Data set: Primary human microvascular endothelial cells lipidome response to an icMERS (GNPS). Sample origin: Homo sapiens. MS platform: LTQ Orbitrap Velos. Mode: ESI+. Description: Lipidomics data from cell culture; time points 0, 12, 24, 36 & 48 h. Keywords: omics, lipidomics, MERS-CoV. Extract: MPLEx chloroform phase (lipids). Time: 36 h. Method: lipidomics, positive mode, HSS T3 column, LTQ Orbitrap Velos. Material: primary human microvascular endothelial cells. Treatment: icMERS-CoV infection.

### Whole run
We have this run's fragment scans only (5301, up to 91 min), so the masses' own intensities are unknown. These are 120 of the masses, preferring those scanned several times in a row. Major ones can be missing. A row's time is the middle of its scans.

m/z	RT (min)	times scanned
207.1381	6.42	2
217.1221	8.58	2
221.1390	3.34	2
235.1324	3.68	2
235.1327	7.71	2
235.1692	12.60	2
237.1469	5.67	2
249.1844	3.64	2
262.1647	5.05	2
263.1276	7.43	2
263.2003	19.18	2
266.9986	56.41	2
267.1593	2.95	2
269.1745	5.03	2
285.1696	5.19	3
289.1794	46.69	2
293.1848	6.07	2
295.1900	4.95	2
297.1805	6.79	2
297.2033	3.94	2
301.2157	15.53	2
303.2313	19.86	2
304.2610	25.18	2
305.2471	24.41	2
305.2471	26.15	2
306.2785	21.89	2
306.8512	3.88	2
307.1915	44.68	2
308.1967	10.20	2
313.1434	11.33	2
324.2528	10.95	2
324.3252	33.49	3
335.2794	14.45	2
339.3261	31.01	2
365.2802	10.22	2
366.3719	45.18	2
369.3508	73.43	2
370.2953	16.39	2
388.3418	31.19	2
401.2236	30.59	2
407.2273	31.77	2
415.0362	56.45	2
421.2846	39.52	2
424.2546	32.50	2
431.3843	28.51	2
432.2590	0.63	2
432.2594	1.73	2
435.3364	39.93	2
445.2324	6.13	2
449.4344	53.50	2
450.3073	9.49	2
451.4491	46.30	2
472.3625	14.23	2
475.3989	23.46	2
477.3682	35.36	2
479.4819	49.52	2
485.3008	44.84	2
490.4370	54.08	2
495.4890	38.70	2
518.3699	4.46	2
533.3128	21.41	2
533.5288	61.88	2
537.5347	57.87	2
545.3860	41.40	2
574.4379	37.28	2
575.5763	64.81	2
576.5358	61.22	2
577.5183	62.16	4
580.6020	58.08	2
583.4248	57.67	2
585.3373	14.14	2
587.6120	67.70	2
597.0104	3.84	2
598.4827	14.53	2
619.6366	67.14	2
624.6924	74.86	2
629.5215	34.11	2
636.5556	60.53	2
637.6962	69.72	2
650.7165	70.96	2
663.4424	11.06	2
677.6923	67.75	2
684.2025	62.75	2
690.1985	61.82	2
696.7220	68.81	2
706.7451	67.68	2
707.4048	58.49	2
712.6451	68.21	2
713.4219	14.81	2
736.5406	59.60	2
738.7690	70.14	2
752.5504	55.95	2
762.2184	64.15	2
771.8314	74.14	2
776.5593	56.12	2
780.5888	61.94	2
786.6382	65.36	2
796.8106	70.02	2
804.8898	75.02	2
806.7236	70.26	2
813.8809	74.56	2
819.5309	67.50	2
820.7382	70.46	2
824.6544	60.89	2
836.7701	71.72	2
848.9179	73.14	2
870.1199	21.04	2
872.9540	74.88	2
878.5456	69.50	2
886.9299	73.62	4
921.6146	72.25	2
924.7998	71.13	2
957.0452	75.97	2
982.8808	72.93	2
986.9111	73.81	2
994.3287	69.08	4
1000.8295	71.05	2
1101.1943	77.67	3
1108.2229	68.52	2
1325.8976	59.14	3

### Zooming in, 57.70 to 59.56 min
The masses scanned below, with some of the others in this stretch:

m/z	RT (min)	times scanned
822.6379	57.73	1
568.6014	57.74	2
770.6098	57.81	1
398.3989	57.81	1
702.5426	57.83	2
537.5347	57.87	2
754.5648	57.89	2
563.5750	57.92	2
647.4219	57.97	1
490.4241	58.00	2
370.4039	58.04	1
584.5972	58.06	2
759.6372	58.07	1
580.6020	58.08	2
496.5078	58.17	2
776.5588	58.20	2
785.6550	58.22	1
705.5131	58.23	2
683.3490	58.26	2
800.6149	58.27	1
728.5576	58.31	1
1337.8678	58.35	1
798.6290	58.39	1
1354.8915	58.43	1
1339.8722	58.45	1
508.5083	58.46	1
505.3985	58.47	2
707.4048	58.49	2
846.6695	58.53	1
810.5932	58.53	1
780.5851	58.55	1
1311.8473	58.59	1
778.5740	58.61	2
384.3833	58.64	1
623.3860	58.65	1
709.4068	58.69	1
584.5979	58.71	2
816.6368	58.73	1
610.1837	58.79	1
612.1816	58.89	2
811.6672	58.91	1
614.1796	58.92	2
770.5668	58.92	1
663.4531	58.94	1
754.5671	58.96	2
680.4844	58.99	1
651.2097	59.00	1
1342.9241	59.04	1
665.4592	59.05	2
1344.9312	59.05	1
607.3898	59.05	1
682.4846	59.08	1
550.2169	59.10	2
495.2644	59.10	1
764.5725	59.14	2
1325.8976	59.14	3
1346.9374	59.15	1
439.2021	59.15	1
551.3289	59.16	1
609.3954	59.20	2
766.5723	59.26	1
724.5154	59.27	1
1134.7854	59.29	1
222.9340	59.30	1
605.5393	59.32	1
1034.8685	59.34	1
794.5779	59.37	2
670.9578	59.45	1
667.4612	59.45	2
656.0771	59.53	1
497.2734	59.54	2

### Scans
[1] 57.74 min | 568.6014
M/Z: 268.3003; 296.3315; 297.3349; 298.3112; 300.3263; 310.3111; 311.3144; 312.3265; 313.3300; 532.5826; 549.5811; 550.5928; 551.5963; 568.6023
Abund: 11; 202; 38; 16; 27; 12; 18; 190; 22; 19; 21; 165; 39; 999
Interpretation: C37H78NO2+; most likely C37H77NO2 as [M+H]+. No structure assigned.
Fragment ions: 268.3003 = C18H38N+; 296.3315 = C20H42N+; 298.3112 = C19H40NO+; 300.3263 = C19H42NO+; 310.3111 = C20H40NO+; 312.3265 = C20H42NO+; 532.5826 = C37H74N+ loss of 2 H2O; 550.5928 = C37H76NO+ loss of H2O; 568.6023 = C37H78NO2+ precursor
Possible structures for C37H77NO2 [M+H]+ (probability): 1-[2-hydroxyoctadecyl(methyl)amino]octadecan-2-ol, CCCCCCCCCCCCCCCCC(O)CN(C)CC(O)CCCCCCCCCCCCCCCC, p=41%; CCCCCCCCCCCCCCCCCC[N+](C)([O-])CC(O)CCCCCCCCCCCCCCCC (in silico), p=6%; something else, p=53%

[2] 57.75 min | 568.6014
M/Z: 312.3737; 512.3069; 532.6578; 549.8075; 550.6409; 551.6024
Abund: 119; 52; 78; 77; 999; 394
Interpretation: Tentative composition C37H78NO2+.

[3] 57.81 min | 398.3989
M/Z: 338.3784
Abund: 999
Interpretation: C25H52NO2+; most likely C25H51NO2 as [M+H]+. No structure assigned.
Fragment ions: 338.3784 = C23H48N+ loss of C2H4O2

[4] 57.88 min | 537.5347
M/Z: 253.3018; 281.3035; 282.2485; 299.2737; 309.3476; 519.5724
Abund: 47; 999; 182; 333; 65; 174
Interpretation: Ion formula C34H69N2O2+; adduct and structure open. This scan alone may not settle the call. Much of the strong signal is not assigned to this ion.

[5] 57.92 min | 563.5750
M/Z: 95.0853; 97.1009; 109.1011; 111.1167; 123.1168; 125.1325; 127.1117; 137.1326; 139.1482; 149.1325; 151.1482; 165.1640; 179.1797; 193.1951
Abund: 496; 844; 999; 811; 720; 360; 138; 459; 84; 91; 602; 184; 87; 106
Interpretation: C38H75O2+; most likely C38H74O2 as [M+H]+. No structure assigned.
Fragment ions: 95.0853 = C7H11+; 97.1009 = C7H13+; 109.1011 = C8H13+; 111.1167 = C8H15+; 123.1168 = C9H15+; 125.1325 = C9H17+; 127.1117 = C8H15O+; 137.1326 = C10H17+; 139.1482 = C10H19+; 149.1325 = C11H17+; 151.1482 = C11H19+; 165.1640 = C12H21+; 179.1797 = C13H23+; 193.1951 = C14H25+

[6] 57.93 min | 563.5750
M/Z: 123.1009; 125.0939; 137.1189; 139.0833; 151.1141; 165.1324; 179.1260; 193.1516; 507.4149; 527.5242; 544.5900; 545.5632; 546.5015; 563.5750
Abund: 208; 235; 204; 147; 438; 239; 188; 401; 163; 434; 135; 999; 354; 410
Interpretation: Tentative composition C38H75O2+. Much of the strong signal is not assigned to this ion.

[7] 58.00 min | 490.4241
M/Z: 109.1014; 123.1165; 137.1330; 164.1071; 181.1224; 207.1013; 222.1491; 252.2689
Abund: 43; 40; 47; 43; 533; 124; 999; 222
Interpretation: Tentative composition C31H56NO3+. This scan alone may not settle the call.
Fragment ions: 109.1014 = C8H13+; 123.1165 = C9H15+; 137.1330 = C10H17+; 164.1071 = C10H14NO+; 181.1224 = C11H17O2+; 207.1013 = C12H15O3+; 222.1491 = C13H20NO2+; 252.2689 = C17H34N+

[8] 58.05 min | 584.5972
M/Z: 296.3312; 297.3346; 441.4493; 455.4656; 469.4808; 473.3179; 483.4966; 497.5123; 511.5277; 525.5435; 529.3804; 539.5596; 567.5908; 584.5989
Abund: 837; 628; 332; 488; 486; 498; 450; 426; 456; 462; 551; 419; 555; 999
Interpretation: No annotation.

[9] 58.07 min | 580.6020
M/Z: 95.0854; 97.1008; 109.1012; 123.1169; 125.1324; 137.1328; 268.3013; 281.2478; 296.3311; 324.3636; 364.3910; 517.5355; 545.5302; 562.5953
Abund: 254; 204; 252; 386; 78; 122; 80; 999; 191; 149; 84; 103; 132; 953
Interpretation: C38H78NO2+; most likely C38H77NO2 as [M+H]+. No structure assigned.
Fragment ions: 95.0854 = C7H11+; 97.1008 = C7H13+; 109.1012 = C8H13+; 123.1169 = C9H15+; 125.1324 = C9H17+; 137.1328 = C10H17+; 281.2478 = C18H33O2+; 296.3311 = C20H42N+; 324.3636 = C22H46N+; 517.5355 = C36H69O+

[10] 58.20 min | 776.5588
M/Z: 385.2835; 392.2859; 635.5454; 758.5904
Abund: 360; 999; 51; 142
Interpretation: Tentative composition C45H79NO7P+.

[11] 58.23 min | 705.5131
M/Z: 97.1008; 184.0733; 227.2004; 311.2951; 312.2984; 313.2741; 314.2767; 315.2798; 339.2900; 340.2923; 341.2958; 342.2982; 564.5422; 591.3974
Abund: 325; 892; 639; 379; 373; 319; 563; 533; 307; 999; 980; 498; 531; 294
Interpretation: Low-mass fragments fit 97.1008 C7H13+.

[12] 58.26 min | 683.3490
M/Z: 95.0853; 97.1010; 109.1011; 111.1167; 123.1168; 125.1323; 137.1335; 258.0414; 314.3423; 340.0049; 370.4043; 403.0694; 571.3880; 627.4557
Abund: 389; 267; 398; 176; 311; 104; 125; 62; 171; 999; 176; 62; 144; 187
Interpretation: Low-mass fragments fit 125.1323 C9H17+, 123.1168 C9H15+, 111.1167 C8H15+, 109.1011 C8H13+, 97.1010 C7H13+, 95.0853 C7H11+.

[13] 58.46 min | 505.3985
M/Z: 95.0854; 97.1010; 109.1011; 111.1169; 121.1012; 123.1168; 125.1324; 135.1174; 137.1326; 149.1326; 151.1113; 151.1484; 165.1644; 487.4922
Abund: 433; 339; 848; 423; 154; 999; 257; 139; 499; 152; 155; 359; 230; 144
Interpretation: Low-mass fragments fit 165.1644 C12H21+, 151.1484 C11H19+, 149.1326 C11H17+, 137.1326 C10H17+, 135.1174 C10H15+, 125.1324 C9H17+, 123.1168 C9H15+, 121.1012 C9H13+, 111.1169 C8H15+, 109.1011 C8H13+, 97.1010 C7H13+, 95.0854 C7H11+.

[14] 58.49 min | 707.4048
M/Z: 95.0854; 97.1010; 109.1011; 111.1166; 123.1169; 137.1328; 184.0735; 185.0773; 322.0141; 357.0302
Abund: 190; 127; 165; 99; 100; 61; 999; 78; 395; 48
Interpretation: Low-mass fragments fit 137.1328 C10H17+, 123.1169 C9H15+, 111.1166 C8H15+, 109.1011 C8H13+, 97.1010 C7H13+, 95.0854 C7H11+.

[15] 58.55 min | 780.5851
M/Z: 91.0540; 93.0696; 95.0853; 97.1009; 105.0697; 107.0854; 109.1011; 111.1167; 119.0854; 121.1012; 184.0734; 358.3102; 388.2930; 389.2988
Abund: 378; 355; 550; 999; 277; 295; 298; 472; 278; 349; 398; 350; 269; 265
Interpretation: Low-mass fragments fit 121.1012 C9H13+, 119.0854 C9H11+, 111.1167 C8H15+, 109.1011 C8H13+, 107.0854 C8H11+, 105.0697 C8H9+, 97.1009 C7H13+, 95.0853 C7H11+, 93.0696 C7H9+, 91.0540 C7H7+.

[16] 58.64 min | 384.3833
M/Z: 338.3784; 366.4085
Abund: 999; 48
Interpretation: Ion formula C24H50NO2+; adduct and structure open. Class: Carboxylic acids and derivatives.
Fragment ions: 338.3784 = C23H48N+ loss of CH2O2

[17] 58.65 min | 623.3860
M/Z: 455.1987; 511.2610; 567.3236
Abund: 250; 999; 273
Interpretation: Precursor loses C4H8 to 567.3236. Candidate ion formulas, none certain: C38H56O5P+, score 0.16.

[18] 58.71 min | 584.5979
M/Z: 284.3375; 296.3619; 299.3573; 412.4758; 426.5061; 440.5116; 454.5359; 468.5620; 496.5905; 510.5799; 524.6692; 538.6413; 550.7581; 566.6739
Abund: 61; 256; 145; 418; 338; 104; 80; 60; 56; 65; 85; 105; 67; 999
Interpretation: Reads as inorganic or metal-containing ion.

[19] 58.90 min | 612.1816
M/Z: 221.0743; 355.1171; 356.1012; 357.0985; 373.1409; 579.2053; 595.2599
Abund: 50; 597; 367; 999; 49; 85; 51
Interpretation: Reads as siloxane background ion. This scan alone may not settle the call.

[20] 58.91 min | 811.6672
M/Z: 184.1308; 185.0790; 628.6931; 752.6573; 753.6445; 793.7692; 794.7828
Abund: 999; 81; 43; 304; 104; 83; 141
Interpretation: Tentative composition C47H92N2O6P+. This scan alone may not settle the call. Much of the strong signal is not assigned to this ion.

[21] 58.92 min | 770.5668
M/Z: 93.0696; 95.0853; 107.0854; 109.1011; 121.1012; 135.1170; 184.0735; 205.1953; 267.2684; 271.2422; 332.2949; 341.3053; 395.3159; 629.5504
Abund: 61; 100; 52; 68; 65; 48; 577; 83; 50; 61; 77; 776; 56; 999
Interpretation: Ion formula C43H81NO8P+; adduct and structure open. Class: Glycerophospholipids.
Fragment ions: 93.0696 = C7H9+; 95.0853 = C7H11+; 107.0854 = C8H11+; 109.1011 = C8H13+; 121.1012 = C9H13+; 135.1170 = C10H15+; 184.0735 = C5H15NO4P+; 205.1953 = C15H25+; 267.2684 = C18H35O+; 271.2422 = C20H31+; 332.2949 = C22H38NO+; 341.3053 = C21H41O3+; 395.3159 = C24H43O4+; 629.5504 = C41H73O4+ loss of C2H8NO4P

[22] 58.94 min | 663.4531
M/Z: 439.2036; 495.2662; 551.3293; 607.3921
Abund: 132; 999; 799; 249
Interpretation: [M+H]+ of C42H63O4P; probably Tris(2,4-di-tert-butylphenyl)phosphate, CC(C)(C)c1ccc(OP(=O)(Oc2ccc(C(C)(C)C)cc2C(C)(C)C)Oc2ccc(C(C)(C)C)cc2C(C)(C)C)c(C(C)(C)C)c1 or a near isomer. Class: Organic phosphoric acids and derivatives.
Fragment ions: 439.2036 = C26H32O4P+; 495.2662 = C30H40O4P+ loss of C12H24; 551.3293 = C34H48O4P+ loss of C8H16; 607.3921 = C38H56O4P+ loss of C4H8
Possible structures for C42H63O4P [M+H]+ (probability): Tris(2,4-di-tert-butylphenyl)phosphate, CC(C)(C)c1ccc(OP(=O)(Oc2ccc(C(C)(C)C)cc2C(C)(C)C)Oc2ccc(C(C)(C)C)cc2C(C)(C)C)c(C(C)(C)C)c1, p=40%; tris(3,5-ditert-butylphenyl) phosphate, CC(C)(C)c1cc(OP(=O)(Oc2cc(C(C)(C)C)cc(C(C)(C)C)c2)Oc2cc(C(C)(C)C)cc(C(C)(C)C)c2)cc(C(C)(C)C)c1, p=4%; something else, p=56%

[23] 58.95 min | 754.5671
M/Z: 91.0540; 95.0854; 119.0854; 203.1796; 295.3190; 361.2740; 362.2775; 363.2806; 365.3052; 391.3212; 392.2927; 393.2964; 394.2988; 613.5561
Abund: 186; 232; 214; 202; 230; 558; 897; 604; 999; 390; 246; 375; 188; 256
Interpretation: Low-mass fragments fit 119.0854 C9H11+, 95.0854 C7H11+, 91.0540 C7H7+.

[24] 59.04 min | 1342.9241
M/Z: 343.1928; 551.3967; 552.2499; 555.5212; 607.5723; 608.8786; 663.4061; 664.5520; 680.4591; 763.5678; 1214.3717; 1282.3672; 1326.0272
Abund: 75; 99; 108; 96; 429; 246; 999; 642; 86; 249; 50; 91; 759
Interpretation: Ion formula C84H130NO8P2+; adduct and structure open. This ion alone may not settle the call. Much of the strong signal is not assigned to this ion.

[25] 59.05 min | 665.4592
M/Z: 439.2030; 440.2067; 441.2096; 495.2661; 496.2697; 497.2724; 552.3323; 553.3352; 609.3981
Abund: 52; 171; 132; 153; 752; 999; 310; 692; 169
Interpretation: Tentative composition C42H64O4P+. The selected precursor is its M+2 isotope peak.

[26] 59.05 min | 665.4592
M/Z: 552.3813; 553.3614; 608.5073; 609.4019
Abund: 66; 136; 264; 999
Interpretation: Ion formula C42H64O4P+; adduct and structure open. The selected precursor is its M+2 isotope peak.

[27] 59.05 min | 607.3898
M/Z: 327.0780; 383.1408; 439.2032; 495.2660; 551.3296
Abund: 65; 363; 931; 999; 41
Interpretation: C38H56O4P+; most likely C38H55O4P as [M+H]+. No structure assigned.
Fragment ions: 327.0780 = C18H16O4P+; 383.1408 = C22H24O4P+; 439.2032 = C26H32O4P+ loss of C12H24; 495.2660 = C30H40O4P+ loss of C8H16; 551.3296 = C34H48O4P+ loss of C4H8
Possible structures for C38H55O4P [M+H]+ (probability): CC(C)(C)c1ccc(OP(=O)(Oc2ccc(C(C)(C)C)cc2C(C)(C)C)Oc2ccc(C(C)(C)C)cc2C(C)(C)C)cc1 (in silico), p=16%; (2-tert-butylphenyl) bis(2,4-ditert-butylphenyl) phosphate, CC(C)(C)c1ccc(OP(=O)(Oc2ccccc2C(C)(C)C)Oc2ccc(C(C)(C)C)cc2C(C)(C)C)c(C(C)(C)C)c1, p=4%; something else, p=80%

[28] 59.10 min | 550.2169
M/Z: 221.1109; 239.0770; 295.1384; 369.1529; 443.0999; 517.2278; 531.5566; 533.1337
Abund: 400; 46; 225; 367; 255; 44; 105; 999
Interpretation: Reads as siloxane background ion. This scan alone may not settle the call.

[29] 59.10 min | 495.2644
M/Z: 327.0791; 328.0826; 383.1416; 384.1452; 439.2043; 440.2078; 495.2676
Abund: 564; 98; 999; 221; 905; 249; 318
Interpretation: Ion formula C30H40O4P+; adduct and structure open. Class: Organic phosphoric acids and derivatives. Possibly formed in the source.
Fragment ions: 327.0791 = C18H16O4P+ loss of C12H24; 383.1416 = C22H24O4P+ loss of C8H16; 439.2043 = C26H32O4P+ loss of C4H8; 495.2676 = C30H40O4P+ precursor

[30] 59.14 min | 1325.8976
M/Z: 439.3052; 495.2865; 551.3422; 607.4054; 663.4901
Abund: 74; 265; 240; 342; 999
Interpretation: Tentative composition C84H127O8P2+. This ion alone may not settle the call. Much of the strong signal is not assigned to this ion.

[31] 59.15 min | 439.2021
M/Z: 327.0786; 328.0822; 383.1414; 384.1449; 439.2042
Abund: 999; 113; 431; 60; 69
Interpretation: C26H32O4P+; most likely C26H31O4P as [M+H]+. No structure assigned.
Fragment ions: 327.0786 = C18H16O4P+ loss of C8H16; 383.1414 = C22H24O4P+ loss of C4H8; 439.2042 = C26H32O4P+ precursor

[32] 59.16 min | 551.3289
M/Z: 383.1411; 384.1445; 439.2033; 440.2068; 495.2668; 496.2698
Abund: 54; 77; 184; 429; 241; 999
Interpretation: Tentative composition C34H48O4P+. This scan alone may not settle the call.

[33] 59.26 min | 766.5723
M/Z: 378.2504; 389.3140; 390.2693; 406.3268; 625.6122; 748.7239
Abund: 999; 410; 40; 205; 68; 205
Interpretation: Tentative composition C44H81NO7P+.

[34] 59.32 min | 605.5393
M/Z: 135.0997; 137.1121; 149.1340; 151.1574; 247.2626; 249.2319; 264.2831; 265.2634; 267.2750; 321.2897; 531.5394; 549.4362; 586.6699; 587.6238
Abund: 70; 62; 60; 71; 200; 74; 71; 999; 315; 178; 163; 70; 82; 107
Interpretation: Precursor loses C2H2O3 to 531.5394.

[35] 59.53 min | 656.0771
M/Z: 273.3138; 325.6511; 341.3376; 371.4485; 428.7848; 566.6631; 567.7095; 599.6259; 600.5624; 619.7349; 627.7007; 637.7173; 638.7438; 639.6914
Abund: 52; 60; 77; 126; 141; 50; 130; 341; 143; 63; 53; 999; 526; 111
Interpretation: Reads as inorganic or metal-containing ion.

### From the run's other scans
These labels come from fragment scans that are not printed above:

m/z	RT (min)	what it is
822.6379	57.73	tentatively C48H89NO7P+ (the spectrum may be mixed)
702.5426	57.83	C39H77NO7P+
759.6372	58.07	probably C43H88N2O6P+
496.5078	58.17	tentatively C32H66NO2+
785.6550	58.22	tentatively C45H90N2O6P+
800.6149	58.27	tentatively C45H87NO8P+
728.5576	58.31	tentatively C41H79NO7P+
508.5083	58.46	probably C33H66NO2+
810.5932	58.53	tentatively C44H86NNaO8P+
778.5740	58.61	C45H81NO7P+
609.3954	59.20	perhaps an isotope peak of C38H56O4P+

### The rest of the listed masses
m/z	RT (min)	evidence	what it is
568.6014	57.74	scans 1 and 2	probably C37H77NO2 [M+H]+
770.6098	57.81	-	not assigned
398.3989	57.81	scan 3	probably C25H51NO2 [M+H]+
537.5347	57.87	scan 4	probably C34H69N2O2+ (the spectrum may be mixed)
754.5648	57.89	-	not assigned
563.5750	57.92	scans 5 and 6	probably C38H74O2 [M+H]+
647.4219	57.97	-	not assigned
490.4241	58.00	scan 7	tentatively C31H56NO3+
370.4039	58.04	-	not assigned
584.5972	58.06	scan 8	not assigned
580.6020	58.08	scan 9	probably C38H77NO2 [M+H]+
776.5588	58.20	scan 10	tentatively C45H79NO7P+
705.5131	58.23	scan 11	not assigned
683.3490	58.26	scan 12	not assigned
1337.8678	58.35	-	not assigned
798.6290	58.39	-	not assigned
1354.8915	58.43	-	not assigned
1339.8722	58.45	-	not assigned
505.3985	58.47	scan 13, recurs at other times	not assigned (perhaps background, or a peak's tail)
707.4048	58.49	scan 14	not assigned
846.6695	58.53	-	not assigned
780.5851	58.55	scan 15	not assigned
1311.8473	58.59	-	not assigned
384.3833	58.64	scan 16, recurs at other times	C24H50NO2+ (perhaps background, or a peak's tail)
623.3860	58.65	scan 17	not assigned
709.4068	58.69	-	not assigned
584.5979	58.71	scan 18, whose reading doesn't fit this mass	not assigned
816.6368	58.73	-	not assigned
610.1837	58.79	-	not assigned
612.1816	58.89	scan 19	probably a siloxane background ion
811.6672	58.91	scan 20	tentatively C47H92N2O6P+ (the spectrum may be mixed)
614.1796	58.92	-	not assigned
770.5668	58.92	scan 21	C43H81NO8P+
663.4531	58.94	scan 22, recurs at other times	likely Tris(2,4-di-tert-butylphenyl)phosphate or an isomer, C42H63O4P [M+H]+, usually a lab contaminant (perhaps background, or a peak's tail)
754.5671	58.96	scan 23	not assigned
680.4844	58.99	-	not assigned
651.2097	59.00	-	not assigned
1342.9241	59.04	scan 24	probably C84H130NO8P2+ (the spectrum may be mixed)
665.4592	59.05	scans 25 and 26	perhaps an isotope peak of C42H64O4P+
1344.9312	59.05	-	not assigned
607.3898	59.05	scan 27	probably C38H55O4P [M+H]+
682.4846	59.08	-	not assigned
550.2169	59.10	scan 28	probably a siloxane background ion
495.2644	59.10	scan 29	C30H40O4P+
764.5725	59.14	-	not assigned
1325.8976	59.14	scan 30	tentatively C84H127O8P2+ (the spectrum may be mixed)
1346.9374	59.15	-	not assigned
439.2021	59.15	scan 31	probably C26H31O4P [M+H]+
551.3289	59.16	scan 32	tentatively C34H48O4P+
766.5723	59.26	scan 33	tentatively C44H81NO7P+
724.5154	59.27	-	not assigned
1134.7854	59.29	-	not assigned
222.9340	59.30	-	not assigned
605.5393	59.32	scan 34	not assigned
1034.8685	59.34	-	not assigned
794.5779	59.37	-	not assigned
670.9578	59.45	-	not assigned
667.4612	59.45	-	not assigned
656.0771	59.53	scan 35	probably an inorganic or metal-containing ion
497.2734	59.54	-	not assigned